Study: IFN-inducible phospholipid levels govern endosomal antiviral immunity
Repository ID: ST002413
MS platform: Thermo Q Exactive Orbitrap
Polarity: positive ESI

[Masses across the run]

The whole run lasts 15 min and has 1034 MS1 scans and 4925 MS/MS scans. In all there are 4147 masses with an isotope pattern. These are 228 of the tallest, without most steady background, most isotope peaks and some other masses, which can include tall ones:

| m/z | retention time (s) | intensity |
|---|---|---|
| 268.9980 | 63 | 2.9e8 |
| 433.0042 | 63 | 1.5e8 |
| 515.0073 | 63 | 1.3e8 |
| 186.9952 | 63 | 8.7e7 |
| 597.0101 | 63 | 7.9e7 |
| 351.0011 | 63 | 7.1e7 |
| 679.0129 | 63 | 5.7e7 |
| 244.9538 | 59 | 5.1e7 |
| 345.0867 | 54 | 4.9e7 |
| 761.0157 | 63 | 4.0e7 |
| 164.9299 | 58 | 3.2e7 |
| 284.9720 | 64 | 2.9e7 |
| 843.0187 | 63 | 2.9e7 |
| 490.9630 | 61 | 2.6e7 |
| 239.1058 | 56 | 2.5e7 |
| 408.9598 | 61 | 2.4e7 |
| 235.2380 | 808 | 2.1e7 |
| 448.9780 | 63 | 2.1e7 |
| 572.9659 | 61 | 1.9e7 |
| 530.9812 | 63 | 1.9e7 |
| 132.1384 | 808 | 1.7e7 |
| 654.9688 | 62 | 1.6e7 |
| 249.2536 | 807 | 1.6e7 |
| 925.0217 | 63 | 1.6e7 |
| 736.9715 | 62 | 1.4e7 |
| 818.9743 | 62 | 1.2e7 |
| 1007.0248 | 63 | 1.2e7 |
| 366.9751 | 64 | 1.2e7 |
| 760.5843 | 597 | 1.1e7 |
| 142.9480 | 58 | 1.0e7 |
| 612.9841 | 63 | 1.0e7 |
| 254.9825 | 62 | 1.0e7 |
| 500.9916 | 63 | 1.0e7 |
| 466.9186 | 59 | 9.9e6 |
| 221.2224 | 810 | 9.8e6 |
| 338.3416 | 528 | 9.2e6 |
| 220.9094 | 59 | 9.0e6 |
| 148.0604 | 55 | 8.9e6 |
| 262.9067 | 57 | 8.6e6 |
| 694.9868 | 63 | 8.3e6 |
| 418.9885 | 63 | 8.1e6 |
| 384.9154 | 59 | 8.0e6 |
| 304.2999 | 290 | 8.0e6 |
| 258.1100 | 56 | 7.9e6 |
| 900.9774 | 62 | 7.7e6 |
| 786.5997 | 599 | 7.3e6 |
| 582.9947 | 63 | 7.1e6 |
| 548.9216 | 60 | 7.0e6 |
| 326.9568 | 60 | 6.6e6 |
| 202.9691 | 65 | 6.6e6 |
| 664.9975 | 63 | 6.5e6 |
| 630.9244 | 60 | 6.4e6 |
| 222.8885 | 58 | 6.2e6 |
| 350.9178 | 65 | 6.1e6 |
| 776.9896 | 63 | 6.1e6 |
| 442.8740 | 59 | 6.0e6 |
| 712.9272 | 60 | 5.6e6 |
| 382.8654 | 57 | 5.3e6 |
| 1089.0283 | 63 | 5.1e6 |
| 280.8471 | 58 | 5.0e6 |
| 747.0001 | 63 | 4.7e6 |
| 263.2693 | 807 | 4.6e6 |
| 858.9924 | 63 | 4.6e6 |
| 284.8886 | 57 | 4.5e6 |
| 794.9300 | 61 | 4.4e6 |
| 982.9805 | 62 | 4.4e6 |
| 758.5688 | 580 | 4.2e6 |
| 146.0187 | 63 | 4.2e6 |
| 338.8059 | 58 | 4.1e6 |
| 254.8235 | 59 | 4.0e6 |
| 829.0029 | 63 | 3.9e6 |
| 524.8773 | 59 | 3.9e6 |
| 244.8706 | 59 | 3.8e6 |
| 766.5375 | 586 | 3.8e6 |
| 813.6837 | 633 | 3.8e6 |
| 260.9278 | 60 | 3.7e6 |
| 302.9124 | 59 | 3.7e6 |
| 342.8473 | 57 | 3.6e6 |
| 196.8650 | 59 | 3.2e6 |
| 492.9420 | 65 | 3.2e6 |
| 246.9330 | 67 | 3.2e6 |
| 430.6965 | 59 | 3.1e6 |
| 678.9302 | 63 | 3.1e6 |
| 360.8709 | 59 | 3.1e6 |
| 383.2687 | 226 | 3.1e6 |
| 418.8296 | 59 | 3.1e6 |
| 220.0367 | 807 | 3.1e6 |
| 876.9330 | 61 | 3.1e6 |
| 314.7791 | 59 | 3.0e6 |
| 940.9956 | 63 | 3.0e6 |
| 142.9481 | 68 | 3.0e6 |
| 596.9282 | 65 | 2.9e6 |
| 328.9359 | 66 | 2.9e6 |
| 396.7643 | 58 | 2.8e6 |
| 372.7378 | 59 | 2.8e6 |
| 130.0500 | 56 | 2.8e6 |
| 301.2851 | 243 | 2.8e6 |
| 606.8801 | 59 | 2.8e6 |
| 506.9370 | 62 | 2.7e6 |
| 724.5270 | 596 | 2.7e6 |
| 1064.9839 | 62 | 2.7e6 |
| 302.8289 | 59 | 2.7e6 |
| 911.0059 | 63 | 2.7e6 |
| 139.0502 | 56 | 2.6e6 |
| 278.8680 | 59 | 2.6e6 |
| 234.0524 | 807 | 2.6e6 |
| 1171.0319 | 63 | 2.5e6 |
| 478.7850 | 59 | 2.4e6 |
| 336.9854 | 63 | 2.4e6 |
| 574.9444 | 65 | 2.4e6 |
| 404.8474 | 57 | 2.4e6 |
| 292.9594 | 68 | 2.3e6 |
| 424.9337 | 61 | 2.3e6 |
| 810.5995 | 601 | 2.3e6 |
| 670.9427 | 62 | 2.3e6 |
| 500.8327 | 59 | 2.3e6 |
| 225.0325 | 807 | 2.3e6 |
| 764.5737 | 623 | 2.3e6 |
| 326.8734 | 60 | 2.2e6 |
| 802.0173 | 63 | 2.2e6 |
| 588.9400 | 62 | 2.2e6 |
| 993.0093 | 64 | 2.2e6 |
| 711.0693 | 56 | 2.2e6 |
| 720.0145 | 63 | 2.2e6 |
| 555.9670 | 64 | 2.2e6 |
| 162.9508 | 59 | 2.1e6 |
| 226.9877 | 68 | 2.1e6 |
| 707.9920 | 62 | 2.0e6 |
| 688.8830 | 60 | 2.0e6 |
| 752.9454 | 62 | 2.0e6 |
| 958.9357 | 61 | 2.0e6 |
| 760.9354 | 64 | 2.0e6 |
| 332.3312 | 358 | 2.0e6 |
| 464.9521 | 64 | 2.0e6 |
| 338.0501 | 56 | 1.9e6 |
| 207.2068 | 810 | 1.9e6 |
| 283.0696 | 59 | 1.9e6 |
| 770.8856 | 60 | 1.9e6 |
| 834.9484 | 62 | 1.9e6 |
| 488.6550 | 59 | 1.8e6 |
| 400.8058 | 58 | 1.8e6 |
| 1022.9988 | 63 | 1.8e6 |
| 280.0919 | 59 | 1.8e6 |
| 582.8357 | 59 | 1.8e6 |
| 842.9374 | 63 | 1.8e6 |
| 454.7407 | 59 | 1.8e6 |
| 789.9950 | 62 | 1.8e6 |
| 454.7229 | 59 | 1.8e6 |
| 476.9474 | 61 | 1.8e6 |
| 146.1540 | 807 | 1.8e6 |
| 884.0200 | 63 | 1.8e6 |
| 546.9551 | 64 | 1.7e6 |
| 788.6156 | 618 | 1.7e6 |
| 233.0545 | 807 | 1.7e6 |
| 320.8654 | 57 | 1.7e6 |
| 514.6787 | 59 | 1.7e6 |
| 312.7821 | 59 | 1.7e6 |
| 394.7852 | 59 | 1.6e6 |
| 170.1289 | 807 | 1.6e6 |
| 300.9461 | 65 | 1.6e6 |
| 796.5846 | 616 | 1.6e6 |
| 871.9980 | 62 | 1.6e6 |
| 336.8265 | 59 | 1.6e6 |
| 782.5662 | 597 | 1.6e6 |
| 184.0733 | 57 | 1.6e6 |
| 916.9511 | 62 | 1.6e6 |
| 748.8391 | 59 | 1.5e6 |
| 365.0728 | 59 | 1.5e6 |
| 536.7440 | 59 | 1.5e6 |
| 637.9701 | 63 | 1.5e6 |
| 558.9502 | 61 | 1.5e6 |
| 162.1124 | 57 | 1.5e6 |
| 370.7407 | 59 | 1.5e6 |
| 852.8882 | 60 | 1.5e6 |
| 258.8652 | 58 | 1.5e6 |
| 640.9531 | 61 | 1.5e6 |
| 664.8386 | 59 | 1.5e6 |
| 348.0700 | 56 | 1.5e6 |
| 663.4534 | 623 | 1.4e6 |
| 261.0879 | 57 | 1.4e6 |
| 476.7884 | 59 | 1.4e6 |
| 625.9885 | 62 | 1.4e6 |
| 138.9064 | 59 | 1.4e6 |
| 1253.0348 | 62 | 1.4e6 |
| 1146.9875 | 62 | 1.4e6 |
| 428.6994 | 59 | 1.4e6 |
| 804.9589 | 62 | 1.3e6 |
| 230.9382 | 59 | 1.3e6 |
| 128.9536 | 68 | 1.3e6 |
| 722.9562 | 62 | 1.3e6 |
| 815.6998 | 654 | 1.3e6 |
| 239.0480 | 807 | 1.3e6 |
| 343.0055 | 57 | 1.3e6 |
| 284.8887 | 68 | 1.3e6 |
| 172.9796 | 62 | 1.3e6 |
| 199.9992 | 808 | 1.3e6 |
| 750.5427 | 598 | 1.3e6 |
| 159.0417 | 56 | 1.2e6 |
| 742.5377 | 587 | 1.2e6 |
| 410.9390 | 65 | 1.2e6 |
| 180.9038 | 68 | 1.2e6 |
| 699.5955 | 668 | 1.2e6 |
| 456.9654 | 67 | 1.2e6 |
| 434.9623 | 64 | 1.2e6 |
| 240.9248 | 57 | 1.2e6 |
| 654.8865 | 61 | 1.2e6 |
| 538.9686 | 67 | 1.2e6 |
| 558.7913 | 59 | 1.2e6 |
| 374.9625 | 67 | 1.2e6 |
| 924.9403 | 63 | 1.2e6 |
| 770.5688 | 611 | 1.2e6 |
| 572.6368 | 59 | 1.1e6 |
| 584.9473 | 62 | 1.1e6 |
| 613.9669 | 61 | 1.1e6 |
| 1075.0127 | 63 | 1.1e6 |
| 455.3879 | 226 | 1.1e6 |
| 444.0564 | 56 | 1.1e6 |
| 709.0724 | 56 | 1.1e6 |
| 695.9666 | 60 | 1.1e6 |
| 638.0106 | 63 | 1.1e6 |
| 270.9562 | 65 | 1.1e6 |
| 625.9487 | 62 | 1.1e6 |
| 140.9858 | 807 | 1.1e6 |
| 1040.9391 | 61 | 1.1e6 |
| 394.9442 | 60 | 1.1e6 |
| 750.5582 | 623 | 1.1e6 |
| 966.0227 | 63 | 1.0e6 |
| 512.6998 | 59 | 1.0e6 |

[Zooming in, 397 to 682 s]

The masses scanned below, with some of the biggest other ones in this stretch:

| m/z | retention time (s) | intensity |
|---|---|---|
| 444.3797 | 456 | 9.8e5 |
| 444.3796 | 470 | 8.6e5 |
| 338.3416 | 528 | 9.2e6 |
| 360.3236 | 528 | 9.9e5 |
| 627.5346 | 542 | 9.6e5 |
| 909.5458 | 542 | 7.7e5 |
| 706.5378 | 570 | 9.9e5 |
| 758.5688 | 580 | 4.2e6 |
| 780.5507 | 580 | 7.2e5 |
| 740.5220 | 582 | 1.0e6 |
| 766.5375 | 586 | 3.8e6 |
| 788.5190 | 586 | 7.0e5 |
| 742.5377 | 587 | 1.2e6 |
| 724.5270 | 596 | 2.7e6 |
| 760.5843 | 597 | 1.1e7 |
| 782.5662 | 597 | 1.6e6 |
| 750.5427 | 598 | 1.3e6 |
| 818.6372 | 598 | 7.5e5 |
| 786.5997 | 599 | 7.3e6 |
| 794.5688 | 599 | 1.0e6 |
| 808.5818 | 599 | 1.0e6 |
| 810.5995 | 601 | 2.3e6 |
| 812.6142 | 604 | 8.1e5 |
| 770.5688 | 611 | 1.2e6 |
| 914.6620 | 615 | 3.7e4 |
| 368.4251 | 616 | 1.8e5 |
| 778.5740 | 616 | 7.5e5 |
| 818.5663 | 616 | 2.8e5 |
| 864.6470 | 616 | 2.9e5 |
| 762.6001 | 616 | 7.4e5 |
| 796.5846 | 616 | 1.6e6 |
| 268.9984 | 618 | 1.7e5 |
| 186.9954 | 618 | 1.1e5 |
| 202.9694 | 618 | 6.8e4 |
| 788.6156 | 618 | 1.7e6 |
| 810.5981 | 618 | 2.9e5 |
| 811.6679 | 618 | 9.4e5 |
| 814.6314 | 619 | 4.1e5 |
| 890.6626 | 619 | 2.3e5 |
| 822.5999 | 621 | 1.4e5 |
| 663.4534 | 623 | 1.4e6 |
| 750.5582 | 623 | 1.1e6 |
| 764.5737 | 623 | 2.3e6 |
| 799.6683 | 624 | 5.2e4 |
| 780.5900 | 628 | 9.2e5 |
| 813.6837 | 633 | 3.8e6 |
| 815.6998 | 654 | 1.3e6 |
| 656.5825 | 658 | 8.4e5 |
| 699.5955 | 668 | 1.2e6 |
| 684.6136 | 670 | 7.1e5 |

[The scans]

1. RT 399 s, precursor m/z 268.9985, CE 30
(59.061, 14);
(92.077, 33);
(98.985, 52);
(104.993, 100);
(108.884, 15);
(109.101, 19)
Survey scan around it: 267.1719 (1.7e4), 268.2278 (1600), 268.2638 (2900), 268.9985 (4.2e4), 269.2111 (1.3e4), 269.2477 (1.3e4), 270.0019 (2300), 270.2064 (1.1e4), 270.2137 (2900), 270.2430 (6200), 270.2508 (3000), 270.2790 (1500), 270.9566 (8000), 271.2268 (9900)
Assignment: Reads as salt cluster ion (C6H9O6Na4+). Confidence 0.97.

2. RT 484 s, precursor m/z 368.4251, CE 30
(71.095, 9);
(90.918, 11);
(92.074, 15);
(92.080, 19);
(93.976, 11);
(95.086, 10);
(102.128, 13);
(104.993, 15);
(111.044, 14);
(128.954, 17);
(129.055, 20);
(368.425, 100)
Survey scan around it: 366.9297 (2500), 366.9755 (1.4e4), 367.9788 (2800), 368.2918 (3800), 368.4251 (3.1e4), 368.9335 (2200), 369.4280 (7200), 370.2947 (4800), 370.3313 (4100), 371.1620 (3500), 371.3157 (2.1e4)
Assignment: Tentative composition C25H54N+.

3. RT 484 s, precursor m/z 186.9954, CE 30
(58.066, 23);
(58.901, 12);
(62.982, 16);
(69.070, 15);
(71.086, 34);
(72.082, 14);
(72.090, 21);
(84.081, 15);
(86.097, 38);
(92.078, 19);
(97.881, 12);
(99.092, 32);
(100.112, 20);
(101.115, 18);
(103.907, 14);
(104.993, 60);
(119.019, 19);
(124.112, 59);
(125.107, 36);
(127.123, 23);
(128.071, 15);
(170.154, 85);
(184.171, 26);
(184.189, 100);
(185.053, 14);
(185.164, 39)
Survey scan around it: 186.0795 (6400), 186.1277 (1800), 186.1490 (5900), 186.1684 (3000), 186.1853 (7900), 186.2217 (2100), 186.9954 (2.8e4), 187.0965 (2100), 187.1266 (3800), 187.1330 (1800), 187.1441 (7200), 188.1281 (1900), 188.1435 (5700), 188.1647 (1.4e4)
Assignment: Unknown.

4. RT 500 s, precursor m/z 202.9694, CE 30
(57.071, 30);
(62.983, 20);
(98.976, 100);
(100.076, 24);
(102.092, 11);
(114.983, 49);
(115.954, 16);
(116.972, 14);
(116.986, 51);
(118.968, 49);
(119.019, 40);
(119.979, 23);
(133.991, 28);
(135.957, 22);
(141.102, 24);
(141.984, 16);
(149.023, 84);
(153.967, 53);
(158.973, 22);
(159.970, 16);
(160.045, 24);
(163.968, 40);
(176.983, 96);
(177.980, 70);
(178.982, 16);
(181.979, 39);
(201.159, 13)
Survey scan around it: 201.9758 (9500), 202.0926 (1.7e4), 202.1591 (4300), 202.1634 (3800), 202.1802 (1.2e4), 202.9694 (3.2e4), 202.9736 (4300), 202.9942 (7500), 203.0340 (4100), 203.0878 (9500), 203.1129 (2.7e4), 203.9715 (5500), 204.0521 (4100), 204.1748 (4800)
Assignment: Reads as inorganic or metal-containing ion. Confidence 0.80. The spectrum may be mixed.

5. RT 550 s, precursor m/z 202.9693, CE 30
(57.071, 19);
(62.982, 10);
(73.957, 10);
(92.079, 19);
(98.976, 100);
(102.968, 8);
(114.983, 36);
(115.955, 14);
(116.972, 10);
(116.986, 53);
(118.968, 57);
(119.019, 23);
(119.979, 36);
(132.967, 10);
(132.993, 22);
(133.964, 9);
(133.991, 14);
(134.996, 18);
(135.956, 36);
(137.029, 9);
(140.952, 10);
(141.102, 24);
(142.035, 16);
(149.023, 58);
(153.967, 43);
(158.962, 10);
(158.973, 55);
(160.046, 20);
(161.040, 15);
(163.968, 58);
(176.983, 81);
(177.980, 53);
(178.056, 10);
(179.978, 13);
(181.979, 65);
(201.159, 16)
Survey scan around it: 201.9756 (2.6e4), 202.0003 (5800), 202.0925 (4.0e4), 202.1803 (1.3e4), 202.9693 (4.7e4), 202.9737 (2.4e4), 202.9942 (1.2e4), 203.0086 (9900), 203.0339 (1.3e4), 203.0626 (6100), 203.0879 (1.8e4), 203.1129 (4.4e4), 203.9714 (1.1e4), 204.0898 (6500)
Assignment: Reads as inorganic or metal-containing ion. Confidence 0.80. The spectrum may be mixed.

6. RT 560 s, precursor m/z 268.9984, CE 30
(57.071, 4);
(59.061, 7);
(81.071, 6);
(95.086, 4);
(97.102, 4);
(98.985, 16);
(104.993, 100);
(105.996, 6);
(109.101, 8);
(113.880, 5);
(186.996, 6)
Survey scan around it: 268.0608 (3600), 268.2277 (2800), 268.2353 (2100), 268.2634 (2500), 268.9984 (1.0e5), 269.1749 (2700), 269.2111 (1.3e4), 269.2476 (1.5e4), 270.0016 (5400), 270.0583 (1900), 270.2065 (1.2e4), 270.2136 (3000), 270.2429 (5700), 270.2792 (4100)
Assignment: Reads as salt cluster ion (C6H9O6Na4+). Confidence 0.97.

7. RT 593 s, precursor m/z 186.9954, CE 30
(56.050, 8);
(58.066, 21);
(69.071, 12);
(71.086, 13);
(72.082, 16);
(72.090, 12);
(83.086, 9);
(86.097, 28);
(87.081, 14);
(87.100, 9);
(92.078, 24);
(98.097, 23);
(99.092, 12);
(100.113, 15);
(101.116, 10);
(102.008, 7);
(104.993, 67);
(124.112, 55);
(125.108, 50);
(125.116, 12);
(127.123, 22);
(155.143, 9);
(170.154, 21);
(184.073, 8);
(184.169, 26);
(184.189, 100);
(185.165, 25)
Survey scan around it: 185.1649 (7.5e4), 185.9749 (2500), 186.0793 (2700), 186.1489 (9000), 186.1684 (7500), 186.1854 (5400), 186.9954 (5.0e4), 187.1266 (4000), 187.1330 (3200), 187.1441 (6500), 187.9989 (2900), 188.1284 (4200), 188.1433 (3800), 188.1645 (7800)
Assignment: No confident match or formula.

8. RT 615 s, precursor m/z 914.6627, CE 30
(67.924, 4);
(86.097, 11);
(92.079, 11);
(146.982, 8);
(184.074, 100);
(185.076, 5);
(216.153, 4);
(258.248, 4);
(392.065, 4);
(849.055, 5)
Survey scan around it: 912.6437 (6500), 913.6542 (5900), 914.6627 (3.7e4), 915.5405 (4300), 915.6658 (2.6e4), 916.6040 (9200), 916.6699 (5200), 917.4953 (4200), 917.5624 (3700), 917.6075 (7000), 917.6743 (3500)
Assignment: Likely formula C54H92NO8P ([M+H]+, ion C54H93NO8P+). Confidence 0.90.
Annotated peaks: 184.074 C5H15NO4P+ | 86.097 C5H12N+

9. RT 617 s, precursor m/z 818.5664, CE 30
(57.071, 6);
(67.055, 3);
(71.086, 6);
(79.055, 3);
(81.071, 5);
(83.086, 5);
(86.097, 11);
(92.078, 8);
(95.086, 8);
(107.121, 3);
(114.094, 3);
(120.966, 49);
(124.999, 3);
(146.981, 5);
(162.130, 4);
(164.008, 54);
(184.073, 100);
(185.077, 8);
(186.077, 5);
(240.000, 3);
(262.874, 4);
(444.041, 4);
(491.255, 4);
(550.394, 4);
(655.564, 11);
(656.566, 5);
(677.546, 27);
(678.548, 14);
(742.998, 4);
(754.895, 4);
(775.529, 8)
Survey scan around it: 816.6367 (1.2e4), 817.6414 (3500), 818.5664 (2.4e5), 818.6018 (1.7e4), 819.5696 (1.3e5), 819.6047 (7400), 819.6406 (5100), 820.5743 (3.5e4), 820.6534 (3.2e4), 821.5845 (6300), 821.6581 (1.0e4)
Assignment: Ion formula C45H82NNaO8P+; adduct and structure open. Confidence 0.98. Likely class: Glycerophospholipids. Another ion of the same compound would help confirm this.
Annotated peaks: 775.529 C43H77NaO8P+ loss of C2H5N | 655.564 C41H76NaO4+ | 491.255 C25H41NaO6P+ | 164.008 C2H8NNaO4P+ | 146.981 C2H5NaO4P+ | 95.086 C7H11+ | 86.097 C5H12N+ | 83.086 C6H11+ | 81.071 C6H9+ | 71.086 C5H11+ | 57.071 C4H9+

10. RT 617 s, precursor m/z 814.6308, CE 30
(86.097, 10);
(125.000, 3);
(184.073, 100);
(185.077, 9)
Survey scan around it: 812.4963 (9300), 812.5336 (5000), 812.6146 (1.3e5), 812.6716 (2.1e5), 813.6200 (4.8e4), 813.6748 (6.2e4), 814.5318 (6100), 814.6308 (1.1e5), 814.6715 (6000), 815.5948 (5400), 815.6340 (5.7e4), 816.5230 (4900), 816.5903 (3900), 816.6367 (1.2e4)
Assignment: phosphatidylcholine; PC 38:2; C46H88NO8P; [M+H]+. Sum composition; the individual chains are not resolved.
Annotated peaks: 184.073 C5H15NO4P+ | 86.097 C5H12N+

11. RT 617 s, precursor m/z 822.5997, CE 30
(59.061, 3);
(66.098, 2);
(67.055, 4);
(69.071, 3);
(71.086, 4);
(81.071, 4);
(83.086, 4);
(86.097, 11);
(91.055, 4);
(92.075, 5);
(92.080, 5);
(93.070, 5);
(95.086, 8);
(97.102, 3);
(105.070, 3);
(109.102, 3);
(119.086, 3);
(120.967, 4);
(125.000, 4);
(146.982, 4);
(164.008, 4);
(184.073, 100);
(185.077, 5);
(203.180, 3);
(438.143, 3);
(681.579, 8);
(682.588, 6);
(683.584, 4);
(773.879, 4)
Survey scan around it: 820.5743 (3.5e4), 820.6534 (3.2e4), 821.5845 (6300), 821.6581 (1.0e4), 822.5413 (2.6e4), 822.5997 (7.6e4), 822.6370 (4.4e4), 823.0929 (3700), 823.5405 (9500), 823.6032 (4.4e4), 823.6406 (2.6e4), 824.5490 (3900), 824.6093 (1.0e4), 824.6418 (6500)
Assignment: Ion formula C47H85NO8P+; adduct and structure open. Confidence 0.98. Likely class: Glycerophospholipids.
Annotated peaks: 184.073 C5H15NO4P+ | 125.000 C2H6O4P+ | 95.086 C7H11+ | 93.070 C7H9+ | 86.097 C5H12N+ | 83.086 C6H11+

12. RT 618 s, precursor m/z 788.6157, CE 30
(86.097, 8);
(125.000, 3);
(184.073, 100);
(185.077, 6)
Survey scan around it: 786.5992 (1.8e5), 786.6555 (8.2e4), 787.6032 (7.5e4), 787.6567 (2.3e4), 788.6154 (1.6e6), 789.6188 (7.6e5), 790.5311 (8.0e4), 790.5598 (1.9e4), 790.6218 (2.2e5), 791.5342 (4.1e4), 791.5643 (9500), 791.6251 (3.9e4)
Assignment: PC 36:1, C44H86NO8P, [M+H]+; phosphatidylcholine by its class-specific fragments.
Annotated peaks: 184.073 C5H15NO4P+ | 86.097 C5H12N+

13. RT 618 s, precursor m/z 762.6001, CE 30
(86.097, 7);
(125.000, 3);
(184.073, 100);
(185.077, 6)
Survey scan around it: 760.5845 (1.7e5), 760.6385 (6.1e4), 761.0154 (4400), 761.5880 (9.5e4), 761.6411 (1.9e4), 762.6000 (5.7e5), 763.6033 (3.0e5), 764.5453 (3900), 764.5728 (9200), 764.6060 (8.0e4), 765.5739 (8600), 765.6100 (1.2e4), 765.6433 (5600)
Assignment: Fragments are those of a phosphatidylcholine. Mass fits PC 34:0, C42H84NO8P, as [M+H]+.
Annotated peaks: 184.073 C5H15NO4P+ | 86.097 C5H12N+

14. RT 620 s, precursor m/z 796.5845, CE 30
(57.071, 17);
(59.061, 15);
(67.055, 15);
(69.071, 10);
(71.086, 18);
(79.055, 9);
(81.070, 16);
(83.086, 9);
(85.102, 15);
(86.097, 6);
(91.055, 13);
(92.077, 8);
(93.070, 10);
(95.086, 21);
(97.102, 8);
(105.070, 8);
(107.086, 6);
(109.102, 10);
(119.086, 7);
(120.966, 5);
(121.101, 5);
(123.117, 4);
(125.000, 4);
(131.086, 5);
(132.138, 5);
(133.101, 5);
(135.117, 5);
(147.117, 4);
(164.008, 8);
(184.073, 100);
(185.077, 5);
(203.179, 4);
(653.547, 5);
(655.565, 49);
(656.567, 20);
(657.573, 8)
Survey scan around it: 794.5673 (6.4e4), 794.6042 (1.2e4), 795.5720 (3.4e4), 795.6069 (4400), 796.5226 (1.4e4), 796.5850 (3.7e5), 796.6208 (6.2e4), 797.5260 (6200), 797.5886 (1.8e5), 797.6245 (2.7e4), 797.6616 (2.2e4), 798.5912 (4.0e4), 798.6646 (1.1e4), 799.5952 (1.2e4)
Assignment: Ion formula C45H83NO8P+; adduct and structure open. Confidence 1.00. Likely class: Glycerophospholipids.
Annotated peaks: 184.073 C5H15NO4P+ | 147.117 C11H15+ | 135.117 C10H15+ | 133.101 C10H13+ | 132.138 C7H18NO+ | 131.086 C10H11+ | 123.117 C9H15+ | 121.101 C9H13+ | 119.086 C9H11+ | 109.102 C8H13+ | 107.086 C8H11+ | 105.070 C8H9+ | 97.102 C7H13+ | 95.086 C7H11+ | 93.070 C7H9+ | 91.055 C7H7+ | 86.097 C5H12N+ | 85.102 C6H13+ | 83.086 C6H11+ | 81.070 C6H9+ | 79.055 C6H7+ | 71.086 C5H11+ | 69.071 C5H9+ | 67.055 C5H7+ | 57.071 C4H9+

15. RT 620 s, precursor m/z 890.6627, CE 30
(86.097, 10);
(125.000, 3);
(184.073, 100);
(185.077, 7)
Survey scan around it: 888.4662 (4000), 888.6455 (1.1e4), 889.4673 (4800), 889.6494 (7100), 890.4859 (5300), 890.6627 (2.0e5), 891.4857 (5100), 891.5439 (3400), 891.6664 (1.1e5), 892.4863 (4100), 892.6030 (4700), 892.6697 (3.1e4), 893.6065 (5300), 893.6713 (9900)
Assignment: Fragments are those of a phosphatidylcholine. Mass fits PC 44:6, C52H92NO8P, as [M+H]+.
Annotated peaks: 184.073 C5H15NO4P+ | 86.097 C5H12N+

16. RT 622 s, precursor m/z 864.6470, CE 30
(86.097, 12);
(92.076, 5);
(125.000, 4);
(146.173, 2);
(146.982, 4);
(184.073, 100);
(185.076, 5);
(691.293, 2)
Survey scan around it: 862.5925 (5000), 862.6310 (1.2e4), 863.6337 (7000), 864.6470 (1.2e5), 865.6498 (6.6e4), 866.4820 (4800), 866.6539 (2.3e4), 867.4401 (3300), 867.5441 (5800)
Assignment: Likely formula C50H90NO8P ([M+H]+, ion C50H91NO8P+). Confidence 0.97. Likely class: Glycerophospholipids.
Annotated peaks: 184.073 C5H15NO4P+ | 125.000 C2H6O4P+ | 86.097 C5H12N+

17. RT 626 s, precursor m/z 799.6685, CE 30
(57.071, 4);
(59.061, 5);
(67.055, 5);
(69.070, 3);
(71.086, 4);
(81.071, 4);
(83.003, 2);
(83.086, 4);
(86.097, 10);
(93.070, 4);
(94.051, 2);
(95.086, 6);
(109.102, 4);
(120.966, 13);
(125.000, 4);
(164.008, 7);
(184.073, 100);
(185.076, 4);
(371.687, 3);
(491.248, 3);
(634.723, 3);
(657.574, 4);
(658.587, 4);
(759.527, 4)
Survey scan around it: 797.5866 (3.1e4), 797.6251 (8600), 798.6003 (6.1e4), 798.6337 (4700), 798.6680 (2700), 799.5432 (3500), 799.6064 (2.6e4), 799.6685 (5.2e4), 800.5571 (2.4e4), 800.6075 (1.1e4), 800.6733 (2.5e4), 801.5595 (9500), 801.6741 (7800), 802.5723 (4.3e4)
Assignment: Fragments are those of a sphingomyelin. Mass fits SM 41:2;O2, C46H91N2O6P, as [M+H]+. Sum composition; the individual chains are not resolved.
Annotated peaks: 184.073 C5H15NO4P+ | 109.102 C8H13+ | 95.086 C7H11+ | 93.070 C7H9+ | 86.097 C5H12N+ | 81.071 C6H9+ | 71.086 C5H11+ | 67.055 C5H7+ | 59.061 C2H7N2+

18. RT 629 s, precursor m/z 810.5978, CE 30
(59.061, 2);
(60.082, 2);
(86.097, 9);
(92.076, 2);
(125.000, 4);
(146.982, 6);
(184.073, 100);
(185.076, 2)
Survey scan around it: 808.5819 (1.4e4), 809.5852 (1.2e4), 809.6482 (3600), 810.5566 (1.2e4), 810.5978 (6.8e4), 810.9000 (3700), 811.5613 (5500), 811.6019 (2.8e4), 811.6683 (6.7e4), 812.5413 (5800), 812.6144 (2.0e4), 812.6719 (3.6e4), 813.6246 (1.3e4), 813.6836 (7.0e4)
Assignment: Appears at about the same time as scan 12, and together they fit one molecule, C44H86NO8P, as [M+H]+ there and [M+Na]+ here. From this scan alone: Likely formula C46H84NO8P ([M+H]+, ion C46H85NO8P+). Confidence 0.93. Likely class: Glycerophospholipids.
Annotated peaks: 184.073 C5H15NO4P+ | 86.097 C5H12N+

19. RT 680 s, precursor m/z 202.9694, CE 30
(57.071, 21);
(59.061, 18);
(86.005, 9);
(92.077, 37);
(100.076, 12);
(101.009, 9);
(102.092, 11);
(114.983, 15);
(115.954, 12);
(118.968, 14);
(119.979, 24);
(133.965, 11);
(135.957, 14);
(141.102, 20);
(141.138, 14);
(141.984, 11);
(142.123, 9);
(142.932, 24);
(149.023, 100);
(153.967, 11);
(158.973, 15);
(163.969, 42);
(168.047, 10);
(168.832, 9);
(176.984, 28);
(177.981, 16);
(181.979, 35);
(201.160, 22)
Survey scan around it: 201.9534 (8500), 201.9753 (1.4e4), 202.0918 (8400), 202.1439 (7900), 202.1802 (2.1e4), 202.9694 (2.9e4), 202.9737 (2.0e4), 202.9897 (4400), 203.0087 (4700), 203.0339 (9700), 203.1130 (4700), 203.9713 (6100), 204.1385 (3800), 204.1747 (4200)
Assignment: Not annotated. The spectrum may be mixed.

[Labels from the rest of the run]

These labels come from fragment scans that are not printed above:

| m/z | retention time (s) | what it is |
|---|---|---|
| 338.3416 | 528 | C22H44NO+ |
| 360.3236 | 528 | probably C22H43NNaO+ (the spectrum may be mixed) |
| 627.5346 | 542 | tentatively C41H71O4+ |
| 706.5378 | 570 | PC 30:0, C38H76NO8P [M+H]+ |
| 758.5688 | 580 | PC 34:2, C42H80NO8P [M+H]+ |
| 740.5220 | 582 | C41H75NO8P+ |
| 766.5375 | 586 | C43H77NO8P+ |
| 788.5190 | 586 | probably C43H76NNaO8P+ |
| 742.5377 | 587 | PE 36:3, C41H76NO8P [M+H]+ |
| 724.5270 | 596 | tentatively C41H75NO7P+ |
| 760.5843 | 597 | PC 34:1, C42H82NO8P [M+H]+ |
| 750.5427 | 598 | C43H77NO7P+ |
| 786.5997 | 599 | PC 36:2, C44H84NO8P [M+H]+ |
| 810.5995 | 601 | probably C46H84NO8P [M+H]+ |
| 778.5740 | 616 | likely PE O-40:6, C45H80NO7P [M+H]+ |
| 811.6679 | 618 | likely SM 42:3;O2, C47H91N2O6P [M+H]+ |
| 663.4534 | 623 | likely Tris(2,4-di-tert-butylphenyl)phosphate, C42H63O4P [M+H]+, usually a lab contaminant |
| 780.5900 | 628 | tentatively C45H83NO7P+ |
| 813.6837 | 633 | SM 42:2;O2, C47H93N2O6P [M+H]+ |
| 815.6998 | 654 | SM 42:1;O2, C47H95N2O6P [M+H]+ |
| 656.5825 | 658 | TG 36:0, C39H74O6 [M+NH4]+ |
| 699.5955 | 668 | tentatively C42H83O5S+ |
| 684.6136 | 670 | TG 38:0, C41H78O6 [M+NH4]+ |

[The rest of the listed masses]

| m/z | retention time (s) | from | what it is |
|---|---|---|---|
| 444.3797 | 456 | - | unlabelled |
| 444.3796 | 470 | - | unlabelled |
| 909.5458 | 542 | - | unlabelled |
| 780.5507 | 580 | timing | probably [M+Na]+ of the molecule that gives 758.5688 (PC 34:2) |
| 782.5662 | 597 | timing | probably [M+Na]+ of the molecule that gives 760.5843 (PC 34:1) |
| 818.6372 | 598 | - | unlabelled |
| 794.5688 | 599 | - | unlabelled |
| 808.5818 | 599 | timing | probably [M+Na]+ of the molecule that gives 786.5997 (PC 36:2) |
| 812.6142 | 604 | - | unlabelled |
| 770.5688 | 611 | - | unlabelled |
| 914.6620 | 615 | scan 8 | probably C54H92NO8P [M+H]+ |
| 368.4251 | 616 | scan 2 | tentatively C25H54N+ |
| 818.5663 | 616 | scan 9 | probably C45H82NNaO8P+ |
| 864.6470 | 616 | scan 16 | probably C50H90NO8P [M+H]+ |
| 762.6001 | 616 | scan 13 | PC 34:0, C42H84NO8P [M+H]+ |
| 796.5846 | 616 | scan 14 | C45H83NO8P+ |
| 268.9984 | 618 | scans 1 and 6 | probably a salt cluster ion |
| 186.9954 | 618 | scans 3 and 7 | unlabelled |
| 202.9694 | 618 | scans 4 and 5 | probably an inorganic or metal-containing ion |
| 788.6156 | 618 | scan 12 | PC 36:1, C44H86NO8P [M+H]+ |
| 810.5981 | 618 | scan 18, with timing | probably C46H84NO8P [M+H]+, though it may just be [M+Na]+ of the molecule that gives 788.6156 (PC 36:1) |
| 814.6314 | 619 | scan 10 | PC 38:2, C46H88NO8P [M+H]+ |
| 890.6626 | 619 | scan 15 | PC 44:6, C52H92NO8P [M+H]+ |
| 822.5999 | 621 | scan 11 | C47H85NO8P+ |
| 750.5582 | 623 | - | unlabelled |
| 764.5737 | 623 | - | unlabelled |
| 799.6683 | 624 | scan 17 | SM 41:2;O2, C46H91N2O6P [M+H]+ |

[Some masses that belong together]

- At 580 s, 2 masses probably come from one molecule, PC 34:2 (C42H80NO8P): 758.5688 [M+H]+ and 780.5507 [M+Na]+.
- At 597 s, 2 masses probably come from one molecule, PC 34:1 (C42H82NO8P): 760.5843 [M+H]+ and 782.5662 [M+Na]+.
- At 599 s, 2 masses probably come from one molecule, PC 36:2 (C44H84NO8P): 786.5997 [M+H]+ and 808.5818 [M+Na]+.